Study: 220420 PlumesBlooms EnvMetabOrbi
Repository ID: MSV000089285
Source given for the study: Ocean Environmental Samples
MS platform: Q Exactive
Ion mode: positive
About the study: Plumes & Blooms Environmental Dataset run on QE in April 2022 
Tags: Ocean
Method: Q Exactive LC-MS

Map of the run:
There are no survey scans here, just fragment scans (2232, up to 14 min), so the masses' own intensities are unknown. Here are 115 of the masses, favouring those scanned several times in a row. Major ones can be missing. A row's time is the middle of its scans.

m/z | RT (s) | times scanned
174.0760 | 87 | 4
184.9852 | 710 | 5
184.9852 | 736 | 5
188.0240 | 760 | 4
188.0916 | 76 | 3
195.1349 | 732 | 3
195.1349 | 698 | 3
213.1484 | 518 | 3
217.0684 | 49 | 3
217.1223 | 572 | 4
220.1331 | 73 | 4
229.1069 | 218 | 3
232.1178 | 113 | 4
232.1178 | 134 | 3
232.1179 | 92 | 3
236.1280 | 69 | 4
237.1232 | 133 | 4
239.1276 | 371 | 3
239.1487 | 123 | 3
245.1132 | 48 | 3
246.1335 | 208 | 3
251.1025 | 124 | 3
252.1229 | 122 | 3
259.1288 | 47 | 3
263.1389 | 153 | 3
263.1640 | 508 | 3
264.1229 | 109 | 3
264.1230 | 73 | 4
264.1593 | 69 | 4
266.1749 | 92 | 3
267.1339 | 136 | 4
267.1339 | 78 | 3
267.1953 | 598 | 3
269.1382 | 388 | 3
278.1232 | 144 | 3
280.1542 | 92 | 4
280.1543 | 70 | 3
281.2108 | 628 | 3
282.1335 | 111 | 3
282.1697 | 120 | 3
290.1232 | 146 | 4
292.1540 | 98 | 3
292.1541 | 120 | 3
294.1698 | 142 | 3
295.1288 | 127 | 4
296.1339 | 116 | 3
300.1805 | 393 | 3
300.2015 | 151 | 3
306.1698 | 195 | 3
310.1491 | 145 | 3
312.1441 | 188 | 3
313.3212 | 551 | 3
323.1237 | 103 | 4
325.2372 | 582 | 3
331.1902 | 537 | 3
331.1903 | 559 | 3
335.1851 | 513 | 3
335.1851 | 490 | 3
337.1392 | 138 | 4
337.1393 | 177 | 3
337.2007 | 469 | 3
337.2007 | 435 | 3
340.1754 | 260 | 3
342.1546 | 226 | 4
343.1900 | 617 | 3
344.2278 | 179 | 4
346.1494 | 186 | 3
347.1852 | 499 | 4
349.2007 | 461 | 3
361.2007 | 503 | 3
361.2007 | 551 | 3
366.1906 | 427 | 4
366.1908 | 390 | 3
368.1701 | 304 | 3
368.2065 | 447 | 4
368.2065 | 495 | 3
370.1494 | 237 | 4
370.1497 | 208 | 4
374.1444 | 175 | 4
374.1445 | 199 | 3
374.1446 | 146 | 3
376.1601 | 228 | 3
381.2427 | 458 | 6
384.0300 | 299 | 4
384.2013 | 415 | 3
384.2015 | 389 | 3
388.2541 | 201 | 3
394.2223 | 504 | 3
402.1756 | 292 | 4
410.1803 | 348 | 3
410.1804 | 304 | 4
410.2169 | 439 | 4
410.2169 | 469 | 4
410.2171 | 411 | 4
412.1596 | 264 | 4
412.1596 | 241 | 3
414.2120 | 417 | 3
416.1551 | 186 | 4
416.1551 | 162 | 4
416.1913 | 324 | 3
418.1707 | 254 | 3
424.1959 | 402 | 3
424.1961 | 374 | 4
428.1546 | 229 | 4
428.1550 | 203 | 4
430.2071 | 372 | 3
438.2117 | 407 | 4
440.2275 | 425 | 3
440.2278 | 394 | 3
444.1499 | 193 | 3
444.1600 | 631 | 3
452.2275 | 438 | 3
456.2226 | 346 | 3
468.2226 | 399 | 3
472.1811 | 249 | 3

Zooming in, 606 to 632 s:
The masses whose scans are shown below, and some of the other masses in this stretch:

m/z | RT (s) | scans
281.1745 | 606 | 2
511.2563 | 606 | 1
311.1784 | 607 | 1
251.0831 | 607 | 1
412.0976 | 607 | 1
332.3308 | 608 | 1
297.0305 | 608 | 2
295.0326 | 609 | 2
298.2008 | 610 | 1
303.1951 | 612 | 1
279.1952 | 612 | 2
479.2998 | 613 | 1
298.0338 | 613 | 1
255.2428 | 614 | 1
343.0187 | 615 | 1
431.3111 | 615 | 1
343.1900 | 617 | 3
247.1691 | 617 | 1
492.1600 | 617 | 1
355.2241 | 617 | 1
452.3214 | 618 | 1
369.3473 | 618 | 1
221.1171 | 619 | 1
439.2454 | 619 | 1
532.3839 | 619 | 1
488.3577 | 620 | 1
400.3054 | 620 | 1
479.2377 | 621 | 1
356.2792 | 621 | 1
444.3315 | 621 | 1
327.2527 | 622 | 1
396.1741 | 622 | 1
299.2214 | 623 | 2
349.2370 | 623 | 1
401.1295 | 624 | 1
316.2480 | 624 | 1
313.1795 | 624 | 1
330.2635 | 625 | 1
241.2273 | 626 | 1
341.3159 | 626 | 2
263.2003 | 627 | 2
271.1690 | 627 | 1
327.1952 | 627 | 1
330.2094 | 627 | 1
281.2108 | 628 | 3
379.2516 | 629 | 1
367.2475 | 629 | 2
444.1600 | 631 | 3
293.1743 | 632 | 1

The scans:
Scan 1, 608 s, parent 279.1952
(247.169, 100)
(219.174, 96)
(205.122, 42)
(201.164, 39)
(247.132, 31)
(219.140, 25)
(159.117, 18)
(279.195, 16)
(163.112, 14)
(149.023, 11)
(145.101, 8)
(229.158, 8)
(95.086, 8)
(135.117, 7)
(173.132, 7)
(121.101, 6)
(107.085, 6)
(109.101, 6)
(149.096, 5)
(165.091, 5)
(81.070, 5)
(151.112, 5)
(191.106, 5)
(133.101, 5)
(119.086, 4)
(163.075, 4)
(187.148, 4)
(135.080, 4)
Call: Ion formula C17H27O3+; adduct and structure open.
Assigned peaks: 279.195: C17H27O3+ precursor; 247.169: C16H23O2+ loss of CH4O; 229.158: C16H21O+; 219.174: C15H23O+ loss of C2H4O2; 205.122: C13H17O2+ loss of C4H10O; 201.164: C15H21+ loss of C2H6O3; 191.106: C12H15O2+ loss of C5H12O; 173.132: C13H17+; 165.091: C10H13O2+; 163.112: C11H15O+; 159.117: C12H15+; 151.112: C10H15O+; 149.096: C10H13O+; 145.101: C11H13+; 135.117: C10H15+; 133.101: C10H13+; 121.101: C9H13+; 119.086: C9H11+; 109.101: C8H13+; 107.085: C8H11+; 95.086: C7H11+; 81.070: C6H9+

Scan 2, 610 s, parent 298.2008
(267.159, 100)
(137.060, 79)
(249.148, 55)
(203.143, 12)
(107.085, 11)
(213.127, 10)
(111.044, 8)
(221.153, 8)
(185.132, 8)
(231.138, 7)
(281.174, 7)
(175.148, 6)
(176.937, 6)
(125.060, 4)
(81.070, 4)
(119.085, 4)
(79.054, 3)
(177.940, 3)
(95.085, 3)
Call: Ion formula C16H28NO4+; adduct and structure open.
Assigned peaks: 281.174: C16H25O4+ loss of NH3; 267.159: C15H23O4+ loss of CH5N; 249.148: C15H21O3+; 231.138: C15H19O2+; 221.153: C14H21O2+ loss of C2H7NO2; 213.127: C15H17O+; 203.143: C14H19O+; 185.132: C14H17+; 175.148: C13H19+; 137.060: C8H9O2+; 125.060: C7H9O2+; 111.044: C6H7O2+; 107.085: C8H11+; 81.070: C6H9+

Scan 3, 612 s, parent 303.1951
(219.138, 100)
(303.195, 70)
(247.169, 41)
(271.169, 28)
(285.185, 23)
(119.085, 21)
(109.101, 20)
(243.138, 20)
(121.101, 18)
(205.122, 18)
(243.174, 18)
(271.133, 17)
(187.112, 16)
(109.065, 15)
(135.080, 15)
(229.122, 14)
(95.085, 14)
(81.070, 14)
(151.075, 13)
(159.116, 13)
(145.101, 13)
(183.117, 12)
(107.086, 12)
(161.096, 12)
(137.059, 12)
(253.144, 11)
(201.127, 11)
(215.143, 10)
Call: Ion formula C19H27O3+; adduct and structure open.
Assigned peaks: 303.195: C19H27O3+ precursor; 285.185: C19H25O2+ loss of H2O; 271.169: C18H23O2+ loss of CH4O; 247.169: C16H23O2+ loss of C3H4O; 243.174: C17H23O+ loss of C2H4O2; 243.138: C16H19O2+ loss of C3H8O; 229.122: C15H17O2+ loss of C4H10O; 219.138: C14H19O2+ loss of C5H8O; 215.143: C15H19O+ loss of C4H8O2; 205.122: C13H17O2+ loss of C6H10O; 201.127: C14H17O+; 187.112: C13H15O+; 183.117: C14H15+; 161.096: C11H13O+; 159.116: C12H15+; 151.075: C9H11O2+; 145.101: C11H13+; 137.059: C8H9O2+; 135.080: C9H11O+; 121.101: C9H13+; 119.085: C9H11+; 109.101: C8H13+; 109.065: C7H9O+; 107.086: C8H11+; 95.085: C7H11+; 81.070: C6H9+

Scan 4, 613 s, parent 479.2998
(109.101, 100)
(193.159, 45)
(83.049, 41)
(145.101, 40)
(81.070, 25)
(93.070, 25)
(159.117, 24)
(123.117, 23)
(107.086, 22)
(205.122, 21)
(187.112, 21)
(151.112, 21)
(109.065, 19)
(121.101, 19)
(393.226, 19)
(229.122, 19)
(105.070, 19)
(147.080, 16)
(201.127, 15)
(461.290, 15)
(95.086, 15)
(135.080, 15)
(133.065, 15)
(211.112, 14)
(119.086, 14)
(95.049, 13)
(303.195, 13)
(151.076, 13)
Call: Ion formula C27H43O7+; adduct and structure open.
Assigned peaks: 461.290: C27H41O6+ loss of H2O; 393.226: C22H33O6+ loss of C5H10O; 303.195: C19H27O3+; 229.122: C15H17O2+; 211.112: C15H15O+; 205.122: C13H17O2+; 201.127: C14H17O+; 193.159: C13H21O+; 187.112: C13H15O+; 159.117: C12H15+; 151.112: C10H15O+; 151.076: C9H11O2+; 147.080: C10H11O+; 145.101: C11H13+; 135.080: C9H11O+; 133.065: C9H9O+; 123.117: C9H15+; 121.101: C9H13+; 119.086: C9H11+; 109.101: C8H13+; 109.065: C7H9O+; 107.086: C8H11+; 105.070: C8H9+; 95.086: C7H11+; 95.049: C6H7O+; 93.070: C7H9+; 83.049: C5H7O+; 81.070: C6H9+

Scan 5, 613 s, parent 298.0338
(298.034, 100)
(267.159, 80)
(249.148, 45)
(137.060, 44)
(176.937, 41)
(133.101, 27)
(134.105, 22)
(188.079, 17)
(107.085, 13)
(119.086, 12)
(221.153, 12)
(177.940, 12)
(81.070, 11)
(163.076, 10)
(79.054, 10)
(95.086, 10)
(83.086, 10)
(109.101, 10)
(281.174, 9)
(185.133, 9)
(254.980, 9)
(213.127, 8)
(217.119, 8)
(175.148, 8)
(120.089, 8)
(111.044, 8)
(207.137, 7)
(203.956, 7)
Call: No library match. No confident formula. Small ions: 111.044 C6H7O2+, 95.086 C7H11+, 83.086 C6H11+, 81.070 C6H9+, 79.054 C6H7+.

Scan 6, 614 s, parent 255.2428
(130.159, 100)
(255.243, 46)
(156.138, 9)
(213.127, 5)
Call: C15H31N2O+; most likely C15H30N2O as [M+H]+. No structure assigned. Likely class: Organic carbonic acids and derivatives.
Assigned peaks: 255.243: C15H31N2O+ precursor; 156.138: C9H18NO+ loss of C6H13N; 130.159: C8H20N+
Possible structures for C15H30N2O [M+H]+ (probability): 1,1-dibutyl-3-cyclohexylurea, CCCCN(CCCC)C(=O)NC1CCCCC1: 0.32; 3-cyclohexyl-1,1-bis(2-methylpropyl)urea, CC(C)CN(CC(C)C)C(=O)NC1CCCCC1: 0.17; not listed: 0.51

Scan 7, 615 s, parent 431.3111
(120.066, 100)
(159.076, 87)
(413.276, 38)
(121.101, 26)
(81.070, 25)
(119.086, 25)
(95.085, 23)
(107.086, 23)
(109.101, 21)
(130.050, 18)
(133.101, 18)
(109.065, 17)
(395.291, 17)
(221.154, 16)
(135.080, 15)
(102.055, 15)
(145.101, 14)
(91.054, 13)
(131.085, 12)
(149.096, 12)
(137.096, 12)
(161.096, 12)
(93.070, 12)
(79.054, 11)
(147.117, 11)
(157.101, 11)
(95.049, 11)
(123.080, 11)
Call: Ion formula probably C22H43N2O6+.
Assigned peaks: 413.276: C22H39NO6+•; 395.291: C22H39N2O4+ loss of 2 H2O; 221.154: C14H21O2+; 161.096: C11H13O+; 159.076: C6H11N2O3+; 157.101: C12H13+; 149.096: C10H13O+; 147.117: C11H15+; 145.101: C11H13+; 137.096: C9H13O+; 135.080: C9H11O+; 133.101: C10H13+; 131.085: C10H11+; 130.050: C5H8NO3+; 123.080: C8H11O+; 121.101: C9H13+; 120.066: C4H10NO3+; 119.086: C9H11+; 109.101: C8H13+; 109.065: C7H9O+; 107.086: C8H11+; 102.055: C4H8NO2+; 95.085: C7H11+; 95.049: C6H7O+; 93.070: C7H9+; 91.054: C7H7+; 81.070: C6H9+; 79.054: C6H7+

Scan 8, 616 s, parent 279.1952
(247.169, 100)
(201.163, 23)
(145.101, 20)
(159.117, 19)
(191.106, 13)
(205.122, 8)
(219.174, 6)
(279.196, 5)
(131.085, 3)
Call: Ion formula C17H27O3+; adduct and structure open.
Assigned peaks: 279.196: C17H27O3+ precursor; 247.169: C16H23O2+ loss of CH4O; 219.174: C15H23O+ loss of C2H4O2; 205.122: C13H17O2+ loss of C4H10O; 201.163: C15H21+ loss of C2H6O3; 191.106: C12H15O2+ loss of C5H12O; 159.117: C12H15+; 145.101: C11H13+

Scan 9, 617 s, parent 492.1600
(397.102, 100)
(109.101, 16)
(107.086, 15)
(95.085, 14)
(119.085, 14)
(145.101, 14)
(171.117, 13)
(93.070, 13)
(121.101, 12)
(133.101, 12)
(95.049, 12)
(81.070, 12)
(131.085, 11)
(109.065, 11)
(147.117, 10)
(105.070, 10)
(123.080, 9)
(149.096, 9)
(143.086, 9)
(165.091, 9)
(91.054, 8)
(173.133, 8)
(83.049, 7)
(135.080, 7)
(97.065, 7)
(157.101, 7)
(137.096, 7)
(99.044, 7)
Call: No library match. No confident formula. Small ions: 173.133 C13H17+, 171.117 C13H15+, 157.101 C12H13+, 149.096 C10H13O+, 147.117 C11H15+, 145.101 C11H13+, 143.086 C11H11+, 137.096 C9H13O+, 135.080 C9H11O+, 133.101 C10H13+, 131.085 C10H11+, 123.080 C8H11O+, 121.101 C9H13+, 119.085 C9H11+, 109.101 C8H13+, 109.065 C7H9O+, 107.086 C8H11+, 105.070 C8H9+, 99.044 C5H7O2+, 97.065 C6H9O+, 95.085 C7H11+, 95.049 C6H7O+, 93.070 C7H9+, 91.054 C7H7+, 83.049 C5H7O+, 81.070 C6H9+.

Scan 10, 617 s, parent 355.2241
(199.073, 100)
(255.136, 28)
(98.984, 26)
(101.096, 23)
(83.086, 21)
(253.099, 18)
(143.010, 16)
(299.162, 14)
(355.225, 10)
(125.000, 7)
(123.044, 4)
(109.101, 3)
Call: C16H36O6P+; most likely C16H35O6P as [M+H]+. No structure assigned. Likely class: Organic phosphoric acids and derivatives.
Assigned peaks: 355.225: C16H36O6P+ precursor; 299.162: C12H28O6P+ loss of C4H8; 255.136: C10H24O5P+; 199.073: C6H16O5P+; 143.010: C2H8O5P+; 125.000: C2H6O4P+; 123.044: C7H7O2+; 101.096: C6H13O+; 98.984: H4O4P+; 83.086: C6H11+
Possible structures for C16H35O6P [M+H]+ (probability): CCCCOCCOP(=O)(OCCCC)OCCOCCCC (in silico): 0.22; not listed: 0.78

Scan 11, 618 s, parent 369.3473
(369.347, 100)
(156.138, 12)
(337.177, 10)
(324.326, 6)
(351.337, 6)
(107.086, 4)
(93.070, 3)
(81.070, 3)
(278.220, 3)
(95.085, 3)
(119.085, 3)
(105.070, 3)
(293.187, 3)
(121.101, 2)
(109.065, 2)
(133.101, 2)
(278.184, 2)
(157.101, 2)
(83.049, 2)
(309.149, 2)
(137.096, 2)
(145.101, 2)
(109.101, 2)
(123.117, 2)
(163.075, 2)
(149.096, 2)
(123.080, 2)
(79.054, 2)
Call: Ion formula probably C22H45N2O2+.
Assigned peaks: 369.347: C22H45N2O2+ precursor; 351.337: C22H43N2O+ loss of H2O; 324.326: C21H42NO+ loss of CH3NO; 157.101: C12H13+; 156.138: C9H18NO+; 149.096: C10H13O+; 145.101: C11H13+; 137.096: C9H13O+; 133.101: C10H13+; 123.117: C9H15+; 123.080: C8H11O+; 121.101: C9H13+; 119.085: C9H11+; 109.101: C8H13+; 109.065: C7H9O+; 107.086: C8H11+; 105.070: C8H9+; 95.085: C7H11+; 93.070: C7H9+; 83.049: C5H7O+; 81.070: C6H9+; 79.054: C6H7+

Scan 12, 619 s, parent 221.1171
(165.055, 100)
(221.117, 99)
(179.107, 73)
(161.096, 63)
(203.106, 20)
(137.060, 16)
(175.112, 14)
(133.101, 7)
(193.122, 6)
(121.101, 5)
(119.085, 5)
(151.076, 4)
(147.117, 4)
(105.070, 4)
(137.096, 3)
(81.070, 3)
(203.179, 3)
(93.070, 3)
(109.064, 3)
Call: Ion formula C13H17O3+; adduct and structure open.
Assigned peaks: 221.117: C13H17O3+ precursor; 203.106: C13H15O2+ loss of H2O; 193.122: C12H17O2+ loss of CO; 179.107: C11H15O2+ loss of C2H2O; 175.112: C12H15O+ loss of CH2O2; 165.055: C9H9O3+ loss of C4H8; 161.096: C11H13O+ loss of C2H4O2; 151.076: C9H11O2+ loss of C4H6O; 147.117: C11H15+ loss of C2H2O3; 137.060: C8H9O2+ loss of C5H8O; 133.101: C10H13+ loss of C3H4O3; 121.101: C9H13+; 119.085: C9H11+; 105.070: C8H9+

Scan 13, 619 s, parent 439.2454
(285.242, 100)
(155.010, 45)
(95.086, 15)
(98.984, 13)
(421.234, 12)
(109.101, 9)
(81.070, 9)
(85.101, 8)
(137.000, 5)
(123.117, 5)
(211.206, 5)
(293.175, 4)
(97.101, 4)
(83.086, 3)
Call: Ion formula C20H40O8P+; adduct and structure open.
Assigned peaks: 421.234: C20H38O7P+ loss of H2O; 293.175: C17H25O4+; 285.242: C17H33O3+; 211.206: C14H27O+; 155.010: C3H8O5P+; 137.000: C3H6O4P+; 123.117: C9H15+; 109.101: C8H13+; 98.984: H4O4P+; 95.086: C7H11+; 85.101: C6H13+; 81.070: C6H9+

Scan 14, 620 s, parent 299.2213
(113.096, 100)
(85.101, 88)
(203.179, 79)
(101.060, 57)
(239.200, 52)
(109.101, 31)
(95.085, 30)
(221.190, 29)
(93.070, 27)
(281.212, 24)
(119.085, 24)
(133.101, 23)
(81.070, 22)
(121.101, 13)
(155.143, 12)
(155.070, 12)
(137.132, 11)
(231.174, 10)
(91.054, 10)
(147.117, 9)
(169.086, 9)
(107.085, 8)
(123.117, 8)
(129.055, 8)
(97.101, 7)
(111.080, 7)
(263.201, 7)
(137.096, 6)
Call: Ion formula C17H31O4+; adduct and structure open.
Assigned peaks: 281.212: C17H29O3+ loss of H2O; 263.201: C17H27O2+ loss of 2 H2O; 239.200: C15H27O2+ loss of C2H4O2; 231.174: C16H23O+; 221.190: C15H25O+ loss of C2H6O3; 203.179: C15H23+; 169.086: C9H13O3+; 155.143: C10H19O+; 155.070: C8H11O3+; 147.117: C11H15+; 137.132: C10H17+; 137.096: C9H13O+; 133.101: C10H13+; 129.055: C6H9O3+; 123.117: C9H15+; 121.101: C9H13+; 119.085: C9H11+; 113.096: C7H13O+; 111.080: C7H11O+; 109.101: C8H13+; 107.085: C8H11+; 101.060: C5H9O2+; 97.101: C7H13+; 95.085: C7H11+; 93.070: C7H9+; 91.054: C7H7+; 85.101: C6H13+; 81.070: C6H9+

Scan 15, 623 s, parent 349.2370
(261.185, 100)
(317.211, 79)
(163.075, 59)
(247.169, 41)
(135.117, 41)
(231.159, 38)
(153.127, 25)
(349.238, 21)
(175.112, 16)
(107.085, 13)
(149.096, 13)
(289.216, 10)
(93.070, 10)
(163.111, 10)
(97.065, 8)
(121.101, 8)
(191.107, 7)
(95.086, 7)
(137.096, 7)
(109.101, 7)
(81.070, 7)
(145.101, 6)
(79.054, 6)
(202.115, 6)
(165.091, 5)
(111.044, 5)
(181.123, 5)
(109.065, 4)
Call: C21H33O4+; most likely C21H32O4 as [M+H]+. No structure assigned.
Assigned peaks: 349.238: C21H33O4+ precursor; 317.211: C20H29O3+ loss of CH4O; 289.216: C19H29O2+ loss of C2H4O2; 261.185: C17H25O2+ loss of C4H8O2; 247.169: C16H23O2+; 231.159: C12H23O4+; 191.107: C12H15O2+; 181.123: C11H17O2+; 175.112: C12H15O+; 165.091: C10H13O2+; 163.111: C11H15O+; 163.075: C10H11O2+; 153.127: C10H17O+; 149.096: C10H13O+; 145.101: C11H13+; 137.096: C9H13O+; 135.117: C10H15+; 121.101: C9H13+; 111.044: C6H7O2+; 109.101: C8H13+; 109.065: C7H9O+; 107.085: C8H11+; 97.065: C6H9O+; 95.086: C7H11+; 93.070: C7H9+; 81.070: C6H9+; 79.054: C6H7+

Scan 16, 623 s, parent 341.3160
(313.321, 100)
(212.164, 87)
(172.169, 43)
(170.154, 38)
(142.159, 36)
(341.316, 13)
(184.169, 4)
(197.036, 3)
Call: C20H41N2O2+; most likely C20H40N2O2 as [M+H]+. No structure assigned.
Assigned peaks: 341.316: C20H41N2O2+ precursor; 313.321: C19H41N2O+ loss of CO; 212.164: C12H22NO2+; 184.169: C11H22NO+; 172.169: C10H22NO+; 170.154: C10H20NO+; 142.159: C9H20N+

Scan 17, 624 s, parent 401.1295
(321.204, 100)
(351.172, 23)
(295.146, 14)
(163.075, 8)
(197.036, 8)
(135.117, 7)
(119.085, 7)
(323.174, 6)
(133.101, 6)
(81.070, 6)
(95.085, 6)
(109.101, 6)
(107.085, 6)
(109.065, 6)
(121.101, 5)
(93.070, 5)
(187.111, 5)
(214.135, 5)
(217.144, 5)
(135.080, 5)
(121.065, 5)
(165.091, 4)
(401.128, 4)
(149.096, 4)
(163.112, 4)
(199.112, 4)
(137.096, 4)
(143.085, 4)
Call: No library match. No confident formula. Small ions: 135.117 C10H15+, 133.101 C10H13+, 121.101 C9H13+, 119.085 C9H11+, 109.101 C8H13+, 109.065 C7H9O+, 107.085 C8H11+, 95.085 C7H11+, 93.070 C7H9+, 81.070 C6H9+.

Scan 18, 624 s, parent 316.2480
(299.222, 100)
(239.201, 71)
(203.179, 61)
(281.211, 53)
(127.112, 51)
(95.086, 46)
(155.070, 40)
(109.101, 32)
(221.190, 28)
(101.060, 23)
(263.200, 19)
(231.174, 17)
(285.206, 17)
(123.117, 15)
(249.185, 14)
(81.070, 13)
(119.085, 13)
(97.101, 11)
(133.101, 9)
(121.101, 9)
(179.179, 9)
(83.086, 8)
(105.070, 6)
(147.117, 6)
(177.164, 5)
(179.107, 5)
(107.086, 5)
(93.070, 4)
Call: Ion formula C17H34NO4+; adduct and structure open.
Assigned peaks: 299.222: C17H31O4+ loss of NH3; 285.206: C16H29O4+ loss of CH5N; 281.211: C17H29O3+ loss of H2O + NH3; 263.200: C17H27O2+ loss of 2 H2O + NH3; 249.185: C16H25O2+; 239.201: C15H27O2+ loss of C2H7NO2; 231.174: C16H23O+; 221.190: C15H25O+; 203.179: C15H23+; 179.179: C13H23+; 155.070: C8H11O3+; 147.117: C11H15+; 133.101: C10H13+; 127.112: C8H15O+; 123.117: C9H15+; 121.101: C9H13+; 119.085: C9H11+; 109.101: C8H13+; 107.086: C8H11+; 105.070: C8H9+; 101.060: C5H9O2+; 97.101: C7H13+; 95.086: C7H11+; 93.070: C7H9+; 83.086: C6H11+; 81.070: C6H9+

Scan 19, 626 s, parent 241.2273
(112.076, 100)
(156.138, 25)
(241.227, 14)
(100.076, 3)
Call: Ion formula C14H29N2O+; adduct and structure open.
Assigned peaks: 241.227: C14H29N2O+ precursor; 156.138: C9H18NO+ loss of C5H11N; 112.076: C6H10NO+
Possible structures for C14H28N2O [M+H]+ (probability): N,N-dibutylpiperidine-1-carboxamide, CCCCN(CCCC)C(=O)N1CCCCC1: 0.30; not listed: 0.70

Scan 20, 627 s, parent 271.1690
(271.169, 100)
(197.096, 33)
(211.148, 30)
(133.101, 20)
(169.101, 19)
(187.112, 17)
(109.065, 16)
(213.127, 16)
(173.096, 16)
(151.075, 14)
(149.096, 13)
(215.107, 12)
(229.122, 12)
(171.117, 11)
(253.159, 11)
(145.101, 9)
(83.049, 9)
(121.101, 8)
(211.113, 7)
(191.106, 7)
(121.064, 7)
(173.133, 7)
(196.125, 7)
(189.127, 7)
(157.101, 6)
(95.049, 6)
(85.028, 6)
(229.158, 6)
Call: Ion formula C18H23O2+; adduct and structure open.
Assigned peaks: 271.169: C18H23O2+ precursor; 253.159: C18H21O+ loss of H2O; 229.158: C16H21O+ loss of C2H2O; 229.122: C15H17O2+ loss of C3H6; 215.107: C14H15O2+ loss of C4H8; 213.127: C15H17O+ loss of C3H6O; 211.148: C16H19+ loss of C2H4O2; 211.113: C15H15O+ loss of C3H8O; 197.096: C14H13O+ loss of C4H10O; 196.125: C15H16+•; 191.106: C12H15O2+ loss of C6H8; 189.127: C13H17O+ loss of C5H6O; 187.112: C13H15O+ loss of C5H8O; 173.133: C13H17+ loss of C5H6O2; 173.096: C12H13O+ loss of C6H10O; 171.117: C13H15+; 169.101: C13H13+; 157.101: C12H13+; 151.075: C9H11O2+; 149.096: C10H13O+; 145.101: C11H13+; 133.101: C10H13+; 121.101: C9H13+; 121.064: C8H9O+; 109.065: C7H9O+; 95.049: C6H7O+; 85.028: C4H5O2+; 83.049: C5H7O+

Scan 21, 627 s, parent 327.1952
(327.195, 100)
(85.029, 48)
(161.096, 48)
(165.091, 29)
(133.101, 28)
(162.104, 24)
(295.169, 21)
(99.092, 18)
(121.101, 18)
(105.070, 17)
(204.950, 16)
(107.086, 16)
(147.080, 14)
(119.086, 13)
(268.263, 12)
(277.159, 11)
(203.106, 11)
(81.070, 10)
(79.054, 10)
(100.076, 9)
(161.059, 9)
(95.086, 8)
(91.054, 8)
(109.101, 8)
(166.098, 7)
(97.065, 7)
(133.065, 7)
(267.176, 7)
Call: Ion formula C21H27O3+; adduct and structure open.
Assigned peaks: 327.195: C21H27O3+ precursor; 295.169: C20H23O2+ loss of CH4O; 277.159: C20H21O+; 203.106: C13H15O2+; 166.098: C10H14O2+•; 165.091: C10H13O2+; 162.104: C11H14O+•; 161.096: C11H13O+; 161.059: C10H9O2+; 147.080: C10H11O+; 133.101: C10H13+; 133.065: C9H9O+; 121.101: C9H13+; 119.086: C9H11+; 109.101: C8H13+; 107.086: C8H11+; 105.070: C8H9+; 97.065: C6H9O+; 95.086: C7H11+; 91.054: C7H7+; 85.029: C4H5O2+; 81.070: C6H9+; 79.054: C6H7+

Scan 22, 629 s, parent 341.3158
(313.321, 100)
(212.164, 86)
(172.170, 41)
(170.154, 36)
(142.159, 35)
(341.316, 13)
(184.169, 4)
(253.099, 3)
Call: C20H41N2O2+; most likely C20H40N2O2 as [M+H]+. No structure assigned.
Assigned peaks: 341.316: C20H41N2O2+ precursor; 313.321: C19H41N2O+ loss of CO; 212.164: C12H22NO2+; 172.170: C10H22NO+; 170.154: C10H20NO+; 142.159: C9H20N+

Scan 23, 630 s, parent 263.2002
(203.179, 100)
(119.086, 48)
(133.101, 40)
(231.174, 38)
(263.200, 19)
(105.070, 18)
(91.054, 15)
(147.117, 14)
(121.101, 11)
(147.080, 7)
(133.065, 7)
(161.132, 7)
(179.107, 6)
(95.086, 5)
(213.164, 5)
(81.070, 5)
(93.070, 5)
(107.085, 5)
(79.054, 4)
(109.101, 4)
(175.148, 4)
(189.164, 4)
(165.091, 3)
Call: Ion formula C17H27O2+; adduct and structure open.
Assigned peaks: 263.200: C17H27O2+ precursor; 231.174: C16H23O+ loss of CH4O; 213.164: C16H21+; 203.179: C15H23+ loss of C2H4O2; 179.107: C11H15O2+ loss of C6H12; 175.148: C13H19+ loss of C4H8O2; 161.132: C12H17+; 147.117: C11H15+; 147.080: C10H11O+; 133.101: C10H13+; 133.065: C9H9O+; 121.101: C9H13+; 119.086: C9H11+; 109.101: C8H13+; 107.085: C8H11+; 105.070: C8H9+; 95.086: C7H11+; 93.070: C7H9+; 91.054: C7H7+; 81.070: C6H9+; 79.054: C6H7+

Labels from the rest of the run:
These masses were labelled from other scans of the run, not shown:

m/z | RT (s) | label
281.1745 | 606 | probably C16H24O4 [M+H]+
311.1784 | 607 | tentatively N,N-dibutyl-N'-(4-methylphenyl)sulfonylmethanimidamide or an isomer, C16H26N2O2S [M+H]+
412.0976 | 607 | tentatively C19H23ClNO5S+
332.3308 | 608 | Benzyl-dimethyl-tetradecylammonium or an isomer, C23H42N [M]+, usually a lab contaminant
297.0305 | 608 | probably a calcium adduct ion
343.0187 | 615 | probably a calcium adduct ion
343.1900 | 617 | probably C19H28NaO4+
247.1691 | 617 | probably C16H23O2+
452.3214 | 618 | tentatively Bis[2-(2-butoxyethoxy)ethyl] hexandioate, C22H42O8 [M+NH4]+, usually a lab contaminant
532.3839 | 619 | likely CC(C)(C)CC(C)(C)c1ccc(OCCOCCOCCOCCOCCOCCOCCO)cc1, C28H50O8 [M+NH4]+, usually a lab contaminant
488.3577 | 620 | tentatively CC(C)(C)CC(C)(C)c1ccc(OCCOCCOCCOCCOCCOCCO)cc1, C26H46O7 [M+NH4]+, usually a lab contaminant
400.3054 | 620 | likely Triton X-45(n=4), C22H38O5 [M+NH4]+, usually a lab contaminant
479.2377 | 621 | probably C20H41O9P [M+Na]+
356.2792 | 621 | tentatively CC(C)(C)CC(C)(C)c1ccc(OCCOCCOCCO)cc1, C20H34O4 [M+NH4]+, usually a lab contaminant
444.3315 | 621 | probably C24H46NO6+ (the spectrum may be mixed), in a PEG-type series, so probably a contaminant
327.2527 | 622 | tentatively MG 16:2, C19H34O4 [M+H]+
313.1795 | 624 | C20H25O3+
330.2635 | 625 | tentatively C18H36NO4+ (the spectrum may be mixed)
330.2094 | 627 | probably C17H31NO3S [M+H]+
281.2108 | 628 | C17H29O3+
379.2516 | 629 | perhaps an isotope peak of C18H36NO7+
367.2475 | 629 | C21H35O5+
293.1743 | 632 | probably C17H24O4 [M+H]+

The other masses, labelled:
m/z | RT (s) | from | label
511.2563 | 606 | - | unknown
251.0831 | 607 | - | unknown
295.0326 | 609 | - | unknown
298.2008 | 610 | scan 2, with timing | probably [M+NH4]+ of the molecule that gives 281.1745 (C16H24O4)
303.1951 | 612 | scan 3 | C19H27O3+
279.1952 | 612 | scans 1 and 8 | C17H27O3+
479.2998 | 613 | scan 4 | C27H43O7+
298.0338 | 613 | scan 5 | unknown
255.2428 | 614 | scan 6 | probably C15H30N2O [M+H]+
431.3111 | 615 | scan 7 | tentatively C22H43N2O6+
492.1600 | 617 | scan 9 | unknown
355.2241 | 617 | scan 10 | probably C16H35O6P [M+H]+
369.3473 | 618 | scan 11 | tentatively C22H45N2O2+
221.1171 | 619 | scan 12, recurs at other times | C13H17O3+ (perhaps background, or a peak's tail)
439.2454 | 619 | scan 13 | C20H40O8P+
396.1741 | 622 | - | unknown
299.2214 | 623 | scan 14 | C17H31O4+
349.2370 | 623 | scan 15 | probably C21H32O4 [M+H]+
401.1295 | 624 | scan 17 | unknown
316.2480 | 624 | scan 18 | C17H34NO4+
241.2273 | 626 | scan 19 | C14H29N2O+
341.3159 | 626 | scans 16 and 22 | probably C20H40N2O2 [M+H]+
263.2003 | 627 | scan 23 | C17H27O2+
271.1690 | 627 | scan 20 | C18H23O2+
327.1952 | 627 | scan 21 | C21H27O3+
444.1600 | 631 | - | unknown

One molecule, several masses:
- At 606 s, 2 masses probably come from one molecule, C16H24O4: 281.1745 [M+H]+ and 298.2008 [M+NH4]+.